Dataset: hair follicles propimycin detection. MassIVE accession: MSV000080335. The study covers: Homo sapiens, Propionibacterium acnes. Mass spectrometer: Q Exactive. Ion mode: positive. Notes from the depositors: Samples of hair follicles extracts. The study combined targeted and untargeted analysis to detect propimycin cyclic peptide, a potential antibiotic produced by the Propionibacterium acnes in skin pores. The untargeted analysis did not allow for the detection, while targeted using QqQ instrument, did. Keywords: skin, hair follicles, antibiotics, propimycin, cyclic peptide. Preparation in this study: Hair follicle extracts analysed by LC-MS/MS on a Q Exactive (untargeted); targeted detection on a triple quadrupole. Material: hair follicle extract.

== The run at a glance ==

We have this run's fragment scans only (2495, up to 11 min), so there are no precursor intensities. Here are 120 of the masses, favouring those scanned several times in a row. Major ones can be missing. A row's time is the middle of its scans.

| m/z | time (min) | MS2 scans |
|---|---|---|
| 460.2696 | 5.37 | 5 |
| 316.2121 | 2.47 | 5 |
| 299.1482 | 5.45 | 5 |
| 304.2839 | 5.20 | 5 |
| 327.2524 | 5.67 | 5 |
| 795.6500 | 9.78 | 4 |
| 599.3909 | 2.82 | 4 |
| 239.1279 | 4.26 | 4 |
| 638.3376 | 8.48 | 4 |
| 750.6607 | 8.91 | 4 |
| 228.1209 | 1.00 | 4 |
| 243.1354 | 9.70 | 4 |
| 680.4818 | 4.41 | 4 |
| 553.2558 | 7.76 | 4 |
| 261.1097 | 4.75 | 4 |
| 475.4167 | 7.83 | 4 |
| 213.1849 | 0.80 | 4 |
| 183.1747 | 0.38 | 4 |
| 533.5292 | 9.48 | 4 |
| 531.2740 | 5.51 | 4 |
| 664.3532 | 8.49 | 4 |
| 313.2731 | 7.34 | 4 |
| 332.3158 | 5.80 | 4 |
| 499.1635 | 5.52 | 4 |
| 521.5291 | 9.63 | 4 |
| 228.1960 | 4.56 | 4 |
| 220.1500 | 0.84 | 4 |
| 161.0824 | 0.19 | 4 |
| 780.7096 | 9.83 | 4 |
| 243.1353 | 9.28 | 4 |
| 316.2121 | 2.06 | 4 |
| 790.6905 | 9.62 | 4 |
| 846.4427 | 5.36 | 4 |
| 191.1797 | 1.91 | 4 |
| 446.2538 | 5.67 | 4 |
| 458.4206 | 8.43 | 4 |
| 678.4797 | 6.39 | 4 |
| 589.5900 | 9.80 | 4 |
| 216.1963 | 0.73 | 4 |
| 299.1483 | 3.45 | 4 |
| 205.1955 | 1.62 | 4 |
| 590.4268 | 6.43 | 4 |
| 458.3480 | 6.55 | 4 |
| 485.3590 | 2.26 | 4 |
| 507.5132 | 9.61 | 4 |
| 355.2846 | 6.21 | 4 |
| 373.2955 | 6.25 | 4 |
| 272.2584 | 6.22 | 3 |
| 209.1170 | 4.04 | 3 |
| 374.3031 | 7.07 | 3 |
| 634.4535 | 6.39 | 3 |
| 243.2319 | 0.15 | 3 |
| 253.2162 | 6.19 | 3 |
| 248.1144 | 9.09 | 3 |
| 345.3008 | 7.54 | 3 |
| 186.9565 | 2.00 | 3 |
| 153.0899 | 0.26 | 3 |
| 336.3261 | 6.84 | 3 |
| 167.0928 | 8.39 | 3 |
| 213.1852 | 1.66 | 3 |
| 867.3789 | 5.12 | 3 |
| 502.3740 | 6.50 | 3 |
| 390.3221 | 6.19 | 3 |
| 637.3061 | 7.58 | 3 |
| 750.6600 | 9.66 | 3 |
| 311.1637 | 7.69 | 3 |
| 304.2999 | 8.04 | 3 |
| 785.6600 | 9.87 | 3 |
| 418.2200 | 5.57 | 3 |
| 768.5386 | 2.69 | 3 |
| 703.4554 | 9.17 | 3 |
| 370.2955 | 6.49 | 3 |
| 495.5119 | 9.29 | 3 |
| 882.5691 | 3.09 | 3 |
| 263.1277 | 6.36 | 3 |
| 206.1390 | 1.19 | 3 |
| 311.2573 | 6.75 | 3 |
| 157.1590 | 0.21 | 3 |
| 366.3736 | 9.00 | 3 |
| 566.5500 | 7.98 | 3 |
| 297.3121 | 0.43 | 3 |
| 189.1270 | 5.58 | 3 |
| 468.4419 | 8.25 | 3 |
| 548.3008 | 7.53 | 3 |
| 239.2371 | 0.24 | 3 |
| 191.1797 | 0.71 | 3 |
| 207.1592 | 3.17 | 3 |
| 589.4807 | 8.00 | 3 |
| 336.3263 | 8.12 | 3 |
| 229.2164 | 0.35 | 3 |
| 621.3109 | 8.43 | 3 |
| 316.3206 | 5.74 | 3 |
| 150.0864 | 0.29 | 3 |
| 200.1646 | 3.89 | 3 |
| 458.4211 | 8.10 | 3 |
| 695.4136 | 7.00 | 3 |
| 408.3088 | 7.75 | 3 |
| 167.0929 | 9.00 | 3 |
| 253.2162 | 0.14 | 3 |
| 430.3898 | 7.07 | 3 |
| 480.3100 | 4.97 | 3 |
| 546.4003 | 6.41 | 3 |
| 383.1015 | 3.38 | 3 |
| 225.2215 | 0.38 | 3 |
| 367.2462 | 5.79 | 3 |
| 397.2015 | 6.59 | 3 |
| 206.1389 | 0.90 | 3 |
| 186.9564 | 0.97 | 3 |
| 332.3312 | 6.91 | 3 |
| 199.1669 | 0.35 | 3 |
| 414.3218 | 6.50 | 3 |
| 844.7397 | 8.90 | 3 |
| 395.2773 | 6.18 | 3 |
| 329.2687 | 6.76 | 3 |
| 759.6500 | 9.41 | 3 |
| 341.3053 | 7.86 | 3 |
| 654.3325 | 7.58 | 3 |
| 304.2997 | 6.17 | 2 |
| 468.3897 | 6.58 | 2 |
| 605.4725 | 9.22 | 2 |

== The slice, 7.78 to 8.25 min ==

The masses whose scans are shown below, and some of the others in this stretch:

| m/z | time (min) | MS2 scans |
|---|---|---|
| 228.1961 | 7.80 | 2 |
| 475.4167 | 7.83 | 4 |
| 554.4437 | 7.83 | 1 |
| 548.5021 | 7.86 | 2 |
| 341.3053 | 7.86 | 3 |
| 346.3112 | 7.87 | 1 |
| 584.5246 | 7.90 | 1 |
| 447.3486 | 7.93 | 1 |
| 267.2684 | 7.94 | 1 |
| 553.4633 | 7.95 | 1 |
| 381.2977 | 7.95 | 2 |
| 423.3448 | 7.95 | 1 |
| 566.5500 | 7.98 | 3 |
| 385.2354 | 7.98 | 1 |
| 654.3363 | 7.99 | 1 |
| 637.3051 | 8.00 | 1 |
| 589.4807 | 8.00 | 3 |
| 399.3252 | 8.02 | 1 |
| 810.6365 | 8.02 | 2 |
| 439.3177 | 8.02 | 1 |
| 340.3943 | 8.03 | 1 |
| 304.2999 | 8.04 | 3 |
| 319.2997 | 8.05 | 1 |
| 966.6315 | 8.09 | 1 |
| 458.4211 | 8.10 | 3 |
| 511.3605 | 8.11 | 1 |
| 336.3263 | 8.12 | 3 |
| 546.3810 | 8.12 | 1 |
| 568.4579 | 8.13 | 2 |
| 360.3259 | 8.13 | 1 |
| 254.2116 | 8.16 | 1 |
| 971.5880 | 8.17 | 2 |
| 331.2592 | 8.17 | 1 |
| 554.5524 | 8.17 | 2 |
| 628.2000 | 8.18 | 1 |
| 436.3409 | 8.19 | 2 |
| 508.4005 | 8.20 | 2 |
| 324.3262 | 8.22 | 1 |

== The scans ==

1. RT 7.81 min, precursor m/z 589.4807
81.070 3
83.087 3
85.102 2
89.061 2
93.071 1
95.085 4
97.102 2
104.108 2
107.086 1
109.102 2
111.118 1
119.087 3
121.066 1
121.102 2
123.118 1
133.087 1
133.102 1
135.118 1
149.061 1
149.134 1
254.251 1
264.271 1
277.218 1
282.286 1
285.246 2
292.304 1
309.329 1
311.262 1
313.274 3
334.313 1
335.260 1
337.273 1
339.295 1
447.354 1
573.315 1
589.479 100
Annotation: Composition C35H66NaO5+; not identified further. This scan alone may not settle the call.

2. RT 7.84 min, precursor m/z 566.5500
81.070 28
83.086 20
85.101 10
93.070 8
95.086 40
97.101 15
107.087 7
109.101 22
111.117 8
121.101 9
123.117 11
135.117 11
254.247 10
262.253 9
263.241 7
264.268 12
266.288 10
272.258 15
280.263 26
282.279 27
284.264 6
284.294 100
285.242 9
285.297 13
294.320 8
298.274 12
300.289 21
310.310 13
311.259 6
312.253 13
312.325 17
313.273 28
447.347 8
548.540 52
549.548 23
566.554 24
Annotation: C36H72NO3+; most likely C36H71NO3 as [M+H]+. No structure assigned.
Peak assignments: m/z 81.070 C6H9+ | m/z 83.086 C6H11+ | m/z 85.101 C6H13+ | m/z 93.070 C7H9+ | m/z 95.086 C7H11+ | m/z 97.101 C7H13+ | m/z 109.101 C8H13+ | m/z 111.117 C8H15+ | m/z 254.247 C16H32NO+ | m/z 262.253 C18H32N+ | m/z 264.268 C18H34N+ | m/z 272.258 C16H34NO2+ | m/z 280.263 C18H34NO+ | m/z 282.279 C18H36NO+ | m/z 284.294 C18H38NO+ | m/z 285.242 C17H33O3+ | m/z 298.274 C18H36NO2+ | m/z 300.289 C18H38NO2+ | m/z 310.310 C20H40NO+ | m/z 311.259 C19H35O3+ | m/z 312.253 C18H34NO3+ | m/z 312.325 C20H42NO+ | m/z 313.273 C19H37O3+ | m/z 548.540 C36H70NO2+ (loss of H2O) | m/z 566.554 C36H72NO3+ (precursor)

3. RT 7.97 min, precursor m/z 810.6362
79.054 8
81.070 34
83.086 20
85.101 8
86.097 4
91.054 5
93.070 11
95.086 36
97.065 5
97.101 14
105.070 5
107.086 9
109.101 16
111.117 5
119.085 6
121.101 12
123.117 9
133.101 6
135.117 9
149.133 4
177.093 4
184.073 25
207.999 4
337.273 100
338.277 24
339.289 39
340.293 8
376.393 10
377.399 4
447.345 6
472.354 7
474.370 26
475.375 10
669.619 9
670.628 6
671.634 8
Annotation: Composition C47H89NO7P+; not identified further. Class: Glycerophospholipids.
Peak assignments: m/z 79.054 C6H7+ | m/z 81.070 C6H9+ | m/z 83.086 C6H11+ | m/z 85.101 C6H13+ | m/z 86.097 C5H12N+ | m/z 91.054 C7H7+ | m/z 93.070 C7H9+ | m/z 95.086 C7H11+ | m/z 97.065 C6H9O+ | m/z 97.101 C7H13+ | m/z 105.070 C8H9+ | m/z 107.086 C8H11+ | m/z 109.101 C8H13+ | m/z 111.117 C8H15+ | m/z 119.085 C9H11+ | m/z 133.101 C10H13+ | m/z 149.133 C11H17+ | m/z 184.073 C5H15NO4P+ | m/z 337.273 C21H37O3+ | m/z 339.289 C21H39O3+ | m/z 376.393 C26H50N+ | m/z 447.345 C28H47O4+ | m/z 472.354 C26H51NO4P+ | m/z 474.370 C26H53NO4P+ | m/z 669.619 C45H81O3+ | m/z 670.628 C41H85NO3P+ | m/z 671.634 C45H83O3+

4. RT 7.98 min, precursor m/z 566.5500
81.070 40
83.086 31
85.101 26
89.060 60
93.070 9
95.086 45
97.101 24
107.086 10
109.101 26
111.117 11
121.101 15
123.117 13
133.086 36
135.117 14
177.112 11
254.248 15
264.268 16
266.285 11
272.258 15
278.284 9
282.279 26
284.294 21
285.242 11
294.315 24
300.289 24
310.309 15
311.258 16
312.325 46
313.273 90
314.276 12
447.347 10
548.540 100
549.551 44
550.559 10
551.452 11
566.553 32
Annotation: Likely the lipid Cer 36:1;O2 (C36H71NO3, [M+H]+).
Peak assignments: m/z 81.070 C6H9+ | m/z 83.086 C6H11+ | m/z 85.101 C6H13+ | m/z 93.070 C7H9+ | m/z 95.086 C7H11+ | m/z 97.101 C7H13+ | m/z 107.086 C8H11+ | m/z 109.101 C8H13+ | m/z 111.117 C8H15+ | m/z 254.248 C16H32NO+ | m/z 264.268 C18H34N+ | m/z 266.285 C18H36N+ | m/z 272.258 C16H34NO2+ | m/z 278.284 C19H36N+ | m/z 282.279 C18H36NO+ | m/z 284.294 C18H38NO+ | m/z 285.242 C17H33O3+ | m/z 294.315 C20H40N+ | m/z 300.289 C18H38NO2+ | m/z 310.309 C20H40NO+ | m/z 311.258 C19H35O3+ | m/z 312.325 C20H42NO+ | m/z 313.273 C19H37O3+ | m/z 548.540 C36H70NO2+ (loss of H2O) | m/z 566.553 C36H72NO3+ (precursor)

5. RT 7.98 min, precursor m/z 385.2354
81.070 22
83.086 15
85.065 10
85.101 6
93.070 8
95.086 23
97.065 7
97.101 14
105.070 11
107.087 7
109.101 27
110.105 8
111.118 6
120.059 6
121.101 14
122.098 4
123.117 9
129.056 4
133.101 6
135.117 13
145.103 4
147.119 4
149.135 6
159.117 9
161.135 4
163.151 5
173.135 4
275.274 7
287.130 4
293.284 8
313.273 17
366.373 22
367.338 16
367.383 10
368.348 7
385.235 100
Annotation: Tentative composition C22H34NaO4+.
Peak assignments: m/z 81.070 C6H9+ | m/z 83.086 C6H11+ | m/z 85.065 C5H9O+ | m/z 85.101 C6H13+ | m/z 93.070 C7H9+ | m/z 95.086 C7H11+ | m/z 97.065 C6H9O+ | m/z 97.101 C7H13+ | m/z 105.070 C8H9+ | m/z 109.101 C8H13+ | m/z 133.101 C10H13+ | m/z 159.117 C12H15+ | m/z 385.235 C22H34NaO4+ (precursor)

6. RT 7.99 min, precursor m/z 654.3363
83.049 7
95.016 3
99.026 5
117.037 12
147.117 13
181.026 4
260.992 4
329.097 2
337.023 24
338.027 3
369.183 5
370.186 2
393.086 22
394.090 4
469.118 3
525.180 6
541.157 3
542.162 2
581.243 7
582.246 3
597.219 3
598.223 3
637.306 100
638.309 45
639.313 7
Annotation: Tentatively CC(C)(C)c1ccc(OP2(=O)OCC3(CO2)COP(=O)(Oc2ccc(C(C)(C)C)cc2C(C)(C)C)OC3)c(C(C)(C)C)c1 (C33H50O8P2, [M+NH4]+).
Ranked candidates for C33H50O8P2 [M+NH4]+: CC(C)(C)c1ccc(OP2(=O)OCC3(CO2)COP(=O)(Oc2ccc(C(C)(C)C)cc2C(C)(C)C)OC3)c(C(C)(C)C)c1 60% | not listed 40%
Peak assignments: m/z 83.049 C5H7O+ | m/z 147.117 C11H15+ | m/z 181.026 C5H10O5P+ | m/z 260.992 C5H11O8P2+ | m/z 337.023 C11H15O8P2+ | m/z 369.183 C19H30O5P+ | m/z 393.086 C15H23O8P2+ | m/z 525.180 C25H35O8P2+ | m/z 581.243 C29H43O8P2+ (loss of C4H11N) | m/z 637.306 C33H51O8P2+ (loss of NH3)

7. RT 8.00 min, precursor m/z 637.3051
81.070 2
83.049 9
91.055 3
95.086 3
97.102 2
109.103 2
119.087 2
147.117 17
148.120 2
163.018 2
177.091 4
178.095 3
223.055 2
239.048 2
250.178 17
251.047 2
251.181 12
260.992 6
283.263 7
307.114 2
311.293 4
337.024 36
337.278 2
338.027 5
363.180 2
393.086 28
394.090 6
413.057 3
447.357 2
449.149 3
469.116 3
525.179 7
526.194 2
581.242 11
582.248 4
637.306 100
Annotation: C33H51O8P2+; most likely C33H50O8P2 as [M+H]+. No structure assigned.
Ranked candidates for C33H50O8P2 [M+H]+: CC(C)(C)c1ccc(OP2(=O)OCC3(CO2)COP(=O)(Oc2ccc(C(C)(C)C)cc2C(C)(C)C)OC3)c(C(C)(C)C)c1 48% | not listed 52%
Peak assignments: m/z 81.070 C6H9+ | m/z 83.049 C5H7O+ | m/z 95.086 C7H11+ | m/z 97.102 C7H13+ | m/z 147.117 C11H15+ | m/z 177.091 C11H13O2+ | m/z 251.047 C12H12O4P+ | m/z 260.992 C5H11O8P2+ | m/z 283.263 C18H35O2+ | m/z 311.293 C20H39O2+ | m/z 337.024 C11H15O8P2+ | m/z 393.086 C15H23O8P2+ | m/z 413.057 C17H19O8P2+ | m/z 449.149 C19H31O8P2+ | m/z 469.116 C21H27O8P2+ | m/z 525.179 C25H35O8P2+ | m/z 581.242 C29H43O8P2+ (loss of C4H8) | m/z 582.248 C29H44O8P2+• | m/z 637.306 C33H51O8P2+ (precursor)

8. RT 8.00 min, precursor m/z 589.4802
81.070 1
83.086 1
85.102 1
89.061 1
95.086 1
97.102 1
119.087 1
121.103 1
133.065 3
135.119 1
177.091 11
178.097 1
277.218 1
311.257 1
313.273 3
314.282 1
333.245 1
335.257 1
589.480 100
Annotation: C35H66NaO5+; most likely C35H66O5 as [M+Na]+. No structure assigned.
Peak assignments: m/z 81.070 C6H9+ | m/z 83.086 C6H11+ | m/z 85.102 C6H13+ | m/z 95.086 C7H11+ | m/z 97.102 C7H13+ | m/z 133.065 C9H9O+ | m/z 177.091 C11H13O2+ | m/z 277.218 C18H29O2+ | m/z 313.273 C19H37O3+ | m/z 589.480 C35H66NaO5+ (precursor)

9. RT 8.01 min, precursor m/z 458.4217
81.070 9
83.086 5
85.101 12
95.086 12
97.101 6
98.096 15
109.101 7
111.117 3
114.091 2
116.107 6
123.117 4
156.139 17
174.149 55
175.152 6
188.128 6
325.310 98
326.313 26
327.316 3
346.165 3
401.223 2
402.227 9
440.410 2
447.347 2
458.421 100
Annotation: C27H56NO4+; most likely C27H55NO4 as [M+H]+. No structure assigned. Class: Fatty Acyls. This scan alone may not settle the call.
Peak assignments: m/z 81.070 C6H9+ | m/z 83.086 C6H11+ | m/z 85.101 C6H13+ | m/z 95.086 C7H11+ | m/z 97.101 C7H13+ | m/z 98.096 C6H12N+ | m/z 109.101 C8H13+ | m/z 116.107 C6H14NO+ | m/z 156.139 C9H18NO+ | m/z 174.149 C9H20NO2+ | m/z 188.128 C9H18NO3+ | m/z 325.310 C21H41O2+ | m/z 458.421 C27H56NO4+ (precursor)

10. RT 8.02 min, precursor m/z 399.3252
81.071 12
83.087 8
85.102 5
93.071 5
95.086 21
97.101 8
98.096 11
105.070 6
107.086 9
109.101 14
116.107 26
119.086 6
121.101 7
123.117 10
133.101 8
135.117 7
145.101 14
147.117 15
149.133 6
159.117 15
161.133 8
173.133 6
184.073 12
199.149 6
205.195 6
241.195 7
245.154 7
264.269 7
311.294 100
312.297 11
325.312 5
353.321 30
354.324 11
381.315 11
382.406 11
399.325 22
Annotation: Composition C27H43O2+; not identified further.
Peak assignments: m/z 95.086 C7H11+ | m/z 97.101 C7H13+ | m/z 105.070 C8H9+ | m/z 107.086 C8H11+ | m/z 109.101 C8H13+ | m/z 119.086 C9H11+ | m/z 133.101 C10H13+ | m/z 145.101 C11H13+ | m/z 147.117 C11H15+ | m/z 149.133 C11H17+ | m/z 159.117 C12H15+ | m/z 161.133 C12H17+ | m/z 173.133 C13H17+ | m/z 199.149 C15H19+ | m/z 205.195 C15H25+ | m/z 241.195 C18H25+ | m/z 245.154 C16H21O2+ | m/z 311.294 C20H39O2+ (loss of C7H4) | m/z 353.321 C26H41+ (loss of CH2O2) | m/z 381.315 C27H41O+ (loss of H2O) | m/z 399.325 C27H43O2+ (precursor)

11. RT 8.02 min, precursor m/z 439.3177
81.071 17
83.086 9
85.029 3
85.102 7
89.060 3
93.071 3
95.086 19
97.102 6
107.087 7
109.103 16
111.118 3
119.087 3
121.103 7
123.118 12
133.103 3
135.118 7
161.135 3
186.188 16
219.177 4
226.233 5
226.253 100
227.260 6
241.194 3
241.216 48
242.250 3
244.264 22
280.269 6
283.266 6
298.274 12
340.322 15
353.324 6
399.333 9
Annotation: Tentative composition C24H48KO4+. This ion alone may not settle the call.

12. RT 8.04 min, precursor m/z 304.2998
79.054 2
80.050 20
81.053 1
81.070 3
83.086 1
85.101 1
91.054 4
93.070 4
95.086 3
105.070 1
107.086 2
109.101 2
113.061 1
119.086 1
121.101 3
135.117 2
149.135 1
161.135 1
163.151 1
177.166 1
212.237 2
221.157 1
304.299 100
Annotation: Tentative composition C21H38N+. This scan alone may not settle the call.
Peak assignments: m/z 79.054 C6H7+ | m/z 80.050 C5H6N+ | m/z 81.070 C6H9+ | m/z 83.086 C6H11+ | m/z 85.101 C6H13+ | m/z 91.054 C7H7+ | m/z 93.070 C7H9+ | m/z 95.086 C7H11+ | m/z 105.070 C8H9+ | m/z 107.086 C8H11+ | m/z 109.101 C8H13+ | m/z 119.086 C9H11+ | m/z 212.237 C14H30N+ (loss of C7H8) | m/z 304.299 C21H38N+ (precursor)

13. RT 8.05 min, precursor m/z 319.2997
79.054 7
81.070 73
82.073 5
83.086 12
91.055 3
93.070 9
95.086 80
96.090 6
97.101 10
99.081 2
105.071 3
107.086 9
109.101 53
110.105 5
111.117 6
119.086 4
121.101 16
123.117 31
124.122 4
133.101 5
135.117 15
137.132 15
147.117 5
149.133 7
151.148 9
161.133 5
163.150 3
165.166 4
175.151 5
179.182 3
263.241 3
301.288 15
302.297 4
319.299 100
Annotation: Composition C22H39O+; not identified further. Class: Fatty Acyls.
Peak assignments: m/z 79.054 C6H7+ | m/z 81.070 C6H9+ | m/z 83.086 C6H11+ | m/z 93.070 C7H9+ | m/z 95.086 C7H11+ | m/z 97.101 C7H13+ | m/z 107.086 C8H11+ | m/z 109.101 C8H13+ | m/z 111.117 C8H15+ | m/z 119.086 C9H11+ | m/z 133.101 C10H13+ | m/z 137.132 C10H17+ | m/z 147.117 C11H15+ | m/z 149.133 C11H17+ | m/z 151.148 C11H19+ | m/z 161.133 C12H17+ | m/z 301.288 C22H37+ (loss of H2O) | m/z 319.299 C22H39O+ (precursor)

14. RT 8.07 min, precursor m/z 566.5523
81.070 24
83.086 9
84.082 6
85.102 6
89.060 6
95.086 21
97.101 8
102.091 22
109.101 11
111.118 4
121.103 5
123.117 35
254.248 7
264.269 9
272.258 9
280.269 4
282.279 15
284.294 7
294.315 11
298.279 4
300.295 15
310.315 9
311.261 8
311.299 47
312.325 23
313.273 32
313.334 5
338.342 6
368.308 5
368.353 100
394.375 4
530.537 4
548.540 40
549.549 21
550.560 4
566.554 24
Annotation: Tentative composition C36H72NO3+.
Peak assignments: m/z 81.070 C6H9+ | m/z 83.086 C6H11+ | m/z 84.082 C5H10N+ | m/z 85.102 C6H13+ | m/z 95.086 C7H11+ | m/z 97.101 C7H13+ | m/z 102.091 C5H12NO+ | m/z 109.101 C8H13+ | m/z 254.248 C16H32NO+ | m/z 264.269 C18H34N+ | m/z 272.258 C16H34NO2+ | m/z 282.279 C18H36NO+ | m/z 284.294 C18H38NO+ | m/z 294.315 C20H40N+ | m/z 312.325 C20H42NO+ | m/z 313.273 C19H37O3+ | m/z 338.342 C22H44NO+ | m/z 368.353 C23H46NO2+ | m/z 548.540 C36H70NO2+ (loss of H2O) | m/z 566.554 C36H72NO3+ (precursor)

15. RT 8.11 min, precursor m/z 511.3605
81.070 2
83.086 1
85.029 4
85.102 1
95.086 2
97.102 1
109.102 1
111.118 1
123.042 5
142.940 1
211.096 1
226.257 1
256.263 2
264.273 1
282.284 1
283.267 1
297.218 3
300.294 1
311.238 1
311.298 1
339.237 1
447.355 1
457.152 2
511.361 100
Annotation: Small ions: 97.102 C7H13+, 95.086 C7H11+, 85.102 C6H13+, 85.029 C4H5O2+, 83.086 C6H11+, 81.070 C6H9+.

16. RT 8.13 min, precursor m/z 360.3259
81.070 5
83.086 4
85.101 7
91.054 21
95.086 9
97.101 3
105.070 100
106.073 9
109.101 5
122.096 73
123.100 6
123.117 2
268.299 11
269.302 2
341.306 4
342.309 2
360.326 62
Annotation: C24H42NO+; most likely C24H41NO as [M+H]+. No structure assigned. Class: Fatty Acyls.
Peak assignments: m/z 81.070 C6H9+ | m/z 85.101 C6H13+ | m/z 91.054 C7H7+ | m/z 95.086 C7H11+ | m/z 105.070 C8H9+ | m/z 109.101 C8H13+ | m/z 122.096 C8H12N+ | m/z 268.299 C18H38N+ (loss of C6H4O) | m/z 360.326 C24H42NO+ (precursor)

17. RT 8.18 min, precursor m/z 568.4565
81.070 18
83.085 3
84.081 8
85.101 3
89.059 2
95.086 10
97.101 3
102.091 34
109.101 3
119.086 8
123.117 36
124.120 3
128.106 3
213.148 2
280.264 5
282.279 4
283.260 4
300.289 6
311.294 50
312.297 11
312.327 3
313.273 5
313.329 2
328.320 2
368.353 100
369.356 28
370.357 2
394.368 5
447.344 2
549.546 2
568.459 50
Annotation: C33H62NO6+; most likely C33H61NO6 as [M+H]+. No structure assigned. Class: Fatty Acyls.
Ranked candidates for C33H61NO6 [M+H]+: CCCCCCCCCCCCCCCCCC(=O)OCCN1C(C)(C)CC(OC(=O)CCC(=O)O)CC1(C)C (in silico) 22% | not listed 78%
Peak assignments: m/z 81.070 C6H9+ | m/z 84.081 C5H10N+ | m/z 95.086 C7H11+ | m/z 102.091 C5H12NO+ | m/z 119.086 C9H11+ | m/z 280.264 C18H34NO+ | m/z 282.279 C18H36NO+ | m/z 300.289 C18H38NO2+ | m/z 311.294 C20H39O2+ | m/z 313.273 C19H37O3+ | m/z 368.353 C23H46NO2+ | m/z 394.368 C25H48NO2+ | m/z 568.459 C33H62NO6+ (precursor)

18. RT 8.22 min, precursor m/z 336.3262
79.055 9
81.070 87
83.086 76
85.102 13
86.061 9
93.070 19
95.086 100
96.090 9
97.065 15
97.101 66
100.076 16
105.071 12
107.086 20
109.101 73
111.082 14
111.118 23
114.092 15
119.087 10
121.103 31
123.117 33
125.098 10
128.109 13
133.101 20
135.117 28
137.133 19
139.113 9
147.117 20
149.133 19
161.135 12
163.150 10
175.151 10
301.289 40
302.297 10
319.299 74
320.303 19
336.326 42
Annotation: C22H42NO+; most likely C22H41NO as [M+H]+. No structure assigned.
Peak assignments: m/z 79.055 C6H7+ | m/z 81.070 C6H9+ | m/z 83.086 C6H11+ | m/z 85.102 C6H13+ | m/z 86.061 C4H8NO+ | m/z 93.070 C7H9+ | m/z 95.086 C7H11+ | m/z 97.065 C6H9O+ | m/z 97.101 C7H13+ | m/z 100.076 C5H10NO+ | m/z 107.086 C8H11+ | m/z 109.101 C8H13+ | m/z 114.092 C6H12NO+ | m/z 133.101 C10H13+ | m/z 137.133 C10H17+ | m/z 147.117 C11H15+ | m/z 149.133 C11H17+ | m/z 301.289 C22H37+ (loss of H2O + NH3) | m/z 302.297 C22H38+• | m/z 319.299 C22H39O+ (loss of NH3) | m/z 336.326 C22H42NO+ (precursor)

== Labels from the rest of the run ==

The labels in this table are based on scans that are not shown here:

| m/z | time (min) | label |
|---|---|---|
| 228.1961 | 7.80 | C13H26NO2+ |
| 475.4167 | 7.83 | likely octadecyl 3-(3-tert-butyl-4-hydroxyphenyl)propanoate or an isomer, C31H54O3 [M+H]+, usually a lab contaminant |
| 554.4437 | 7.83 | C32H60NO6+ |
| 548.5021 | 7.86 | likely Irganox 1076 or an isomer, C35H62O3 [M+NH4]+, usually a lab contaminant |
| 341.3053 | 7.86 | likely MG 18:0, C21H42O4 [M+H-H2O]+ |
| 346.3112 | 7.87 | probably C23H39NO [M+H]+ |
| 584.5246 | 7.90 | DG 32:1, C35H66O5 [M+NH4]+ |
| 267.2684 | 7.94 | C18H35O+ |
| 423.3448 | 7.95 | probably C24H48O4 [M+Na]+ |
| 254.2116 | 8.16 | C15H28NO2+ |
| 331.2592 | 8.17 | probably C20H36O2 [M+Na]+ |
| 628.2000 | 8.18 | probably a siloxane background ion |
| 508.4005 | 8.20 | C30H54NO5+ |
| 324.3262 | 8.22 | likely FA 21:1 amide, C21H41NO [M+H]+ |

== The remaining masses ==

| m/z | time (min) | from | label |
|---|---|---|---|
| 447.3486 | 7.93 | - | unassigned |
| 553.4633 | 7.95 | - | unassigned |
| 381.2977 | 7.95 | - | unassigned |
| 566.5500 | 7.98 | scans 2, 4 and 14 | likely Cer 36:1;O2, C36H71NO3 [M+H]+ |
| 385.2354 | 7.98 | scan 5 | tentatively C22H34NaO4+ |
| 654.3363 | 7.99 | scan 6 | tentatively CC(C)(C)c1ccc(OP2(=O)OCC3(CO2)COP(=O)(Oc2ccc(C(C)(C)C)cc2C(C)(C)C)OC3)c(C(C)(C)C)c1, C33H50O8P2 [M+NH4]+, usually a lab contaminant |
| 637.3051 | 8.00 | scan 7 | probably C33H50O8P2 [M+H]+ |
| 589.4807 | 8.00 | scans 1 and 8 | probably C35H66O5 [M+Na]+ |
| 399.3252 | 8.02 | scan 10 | C27H43O2+ |
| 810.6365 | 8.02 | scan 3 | C47H89NO7P+ |
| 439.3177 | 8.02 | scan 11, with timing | probably [M+K]+ of the molecule that gives 423.3448 (C24H48O4) |
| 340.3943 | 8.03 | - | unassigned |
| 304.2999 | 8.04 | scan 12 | tentatively C21H38N+ |
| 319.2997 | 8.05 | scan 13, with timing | probably [M+H-NH3]+ of the molecule that gives 336.3263 (C22H41NO) |
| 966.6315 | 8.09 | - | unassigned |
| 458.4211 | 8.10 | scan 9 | probably C27H55NO4 [M+H]+ |
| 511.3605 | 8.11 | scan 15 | unassigned |
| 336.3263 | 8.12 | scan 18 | probably C22H41NO [M+H]+ |
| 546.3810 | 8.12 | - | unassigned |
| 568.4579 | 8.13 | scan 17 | probably C33H61NO6 [M+H]+ |
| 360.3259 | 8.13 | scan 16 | probably C24H41NO [M+H]+ |
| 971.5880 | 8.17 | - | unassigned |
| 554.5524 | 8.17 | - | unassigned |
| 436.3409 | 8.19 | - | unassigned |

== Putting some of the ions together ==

- At 7.95 min, 2 masses probably come from one molecule, C24H48O4: 423.3448 [M+Na]+ and 439.3177 [M+K]+.
- At 8.12 min, 2 masses probably come from one molecule, C22H41NO: 336.3263 [M+H]+ and 319.2997 [M+H-NH3]+.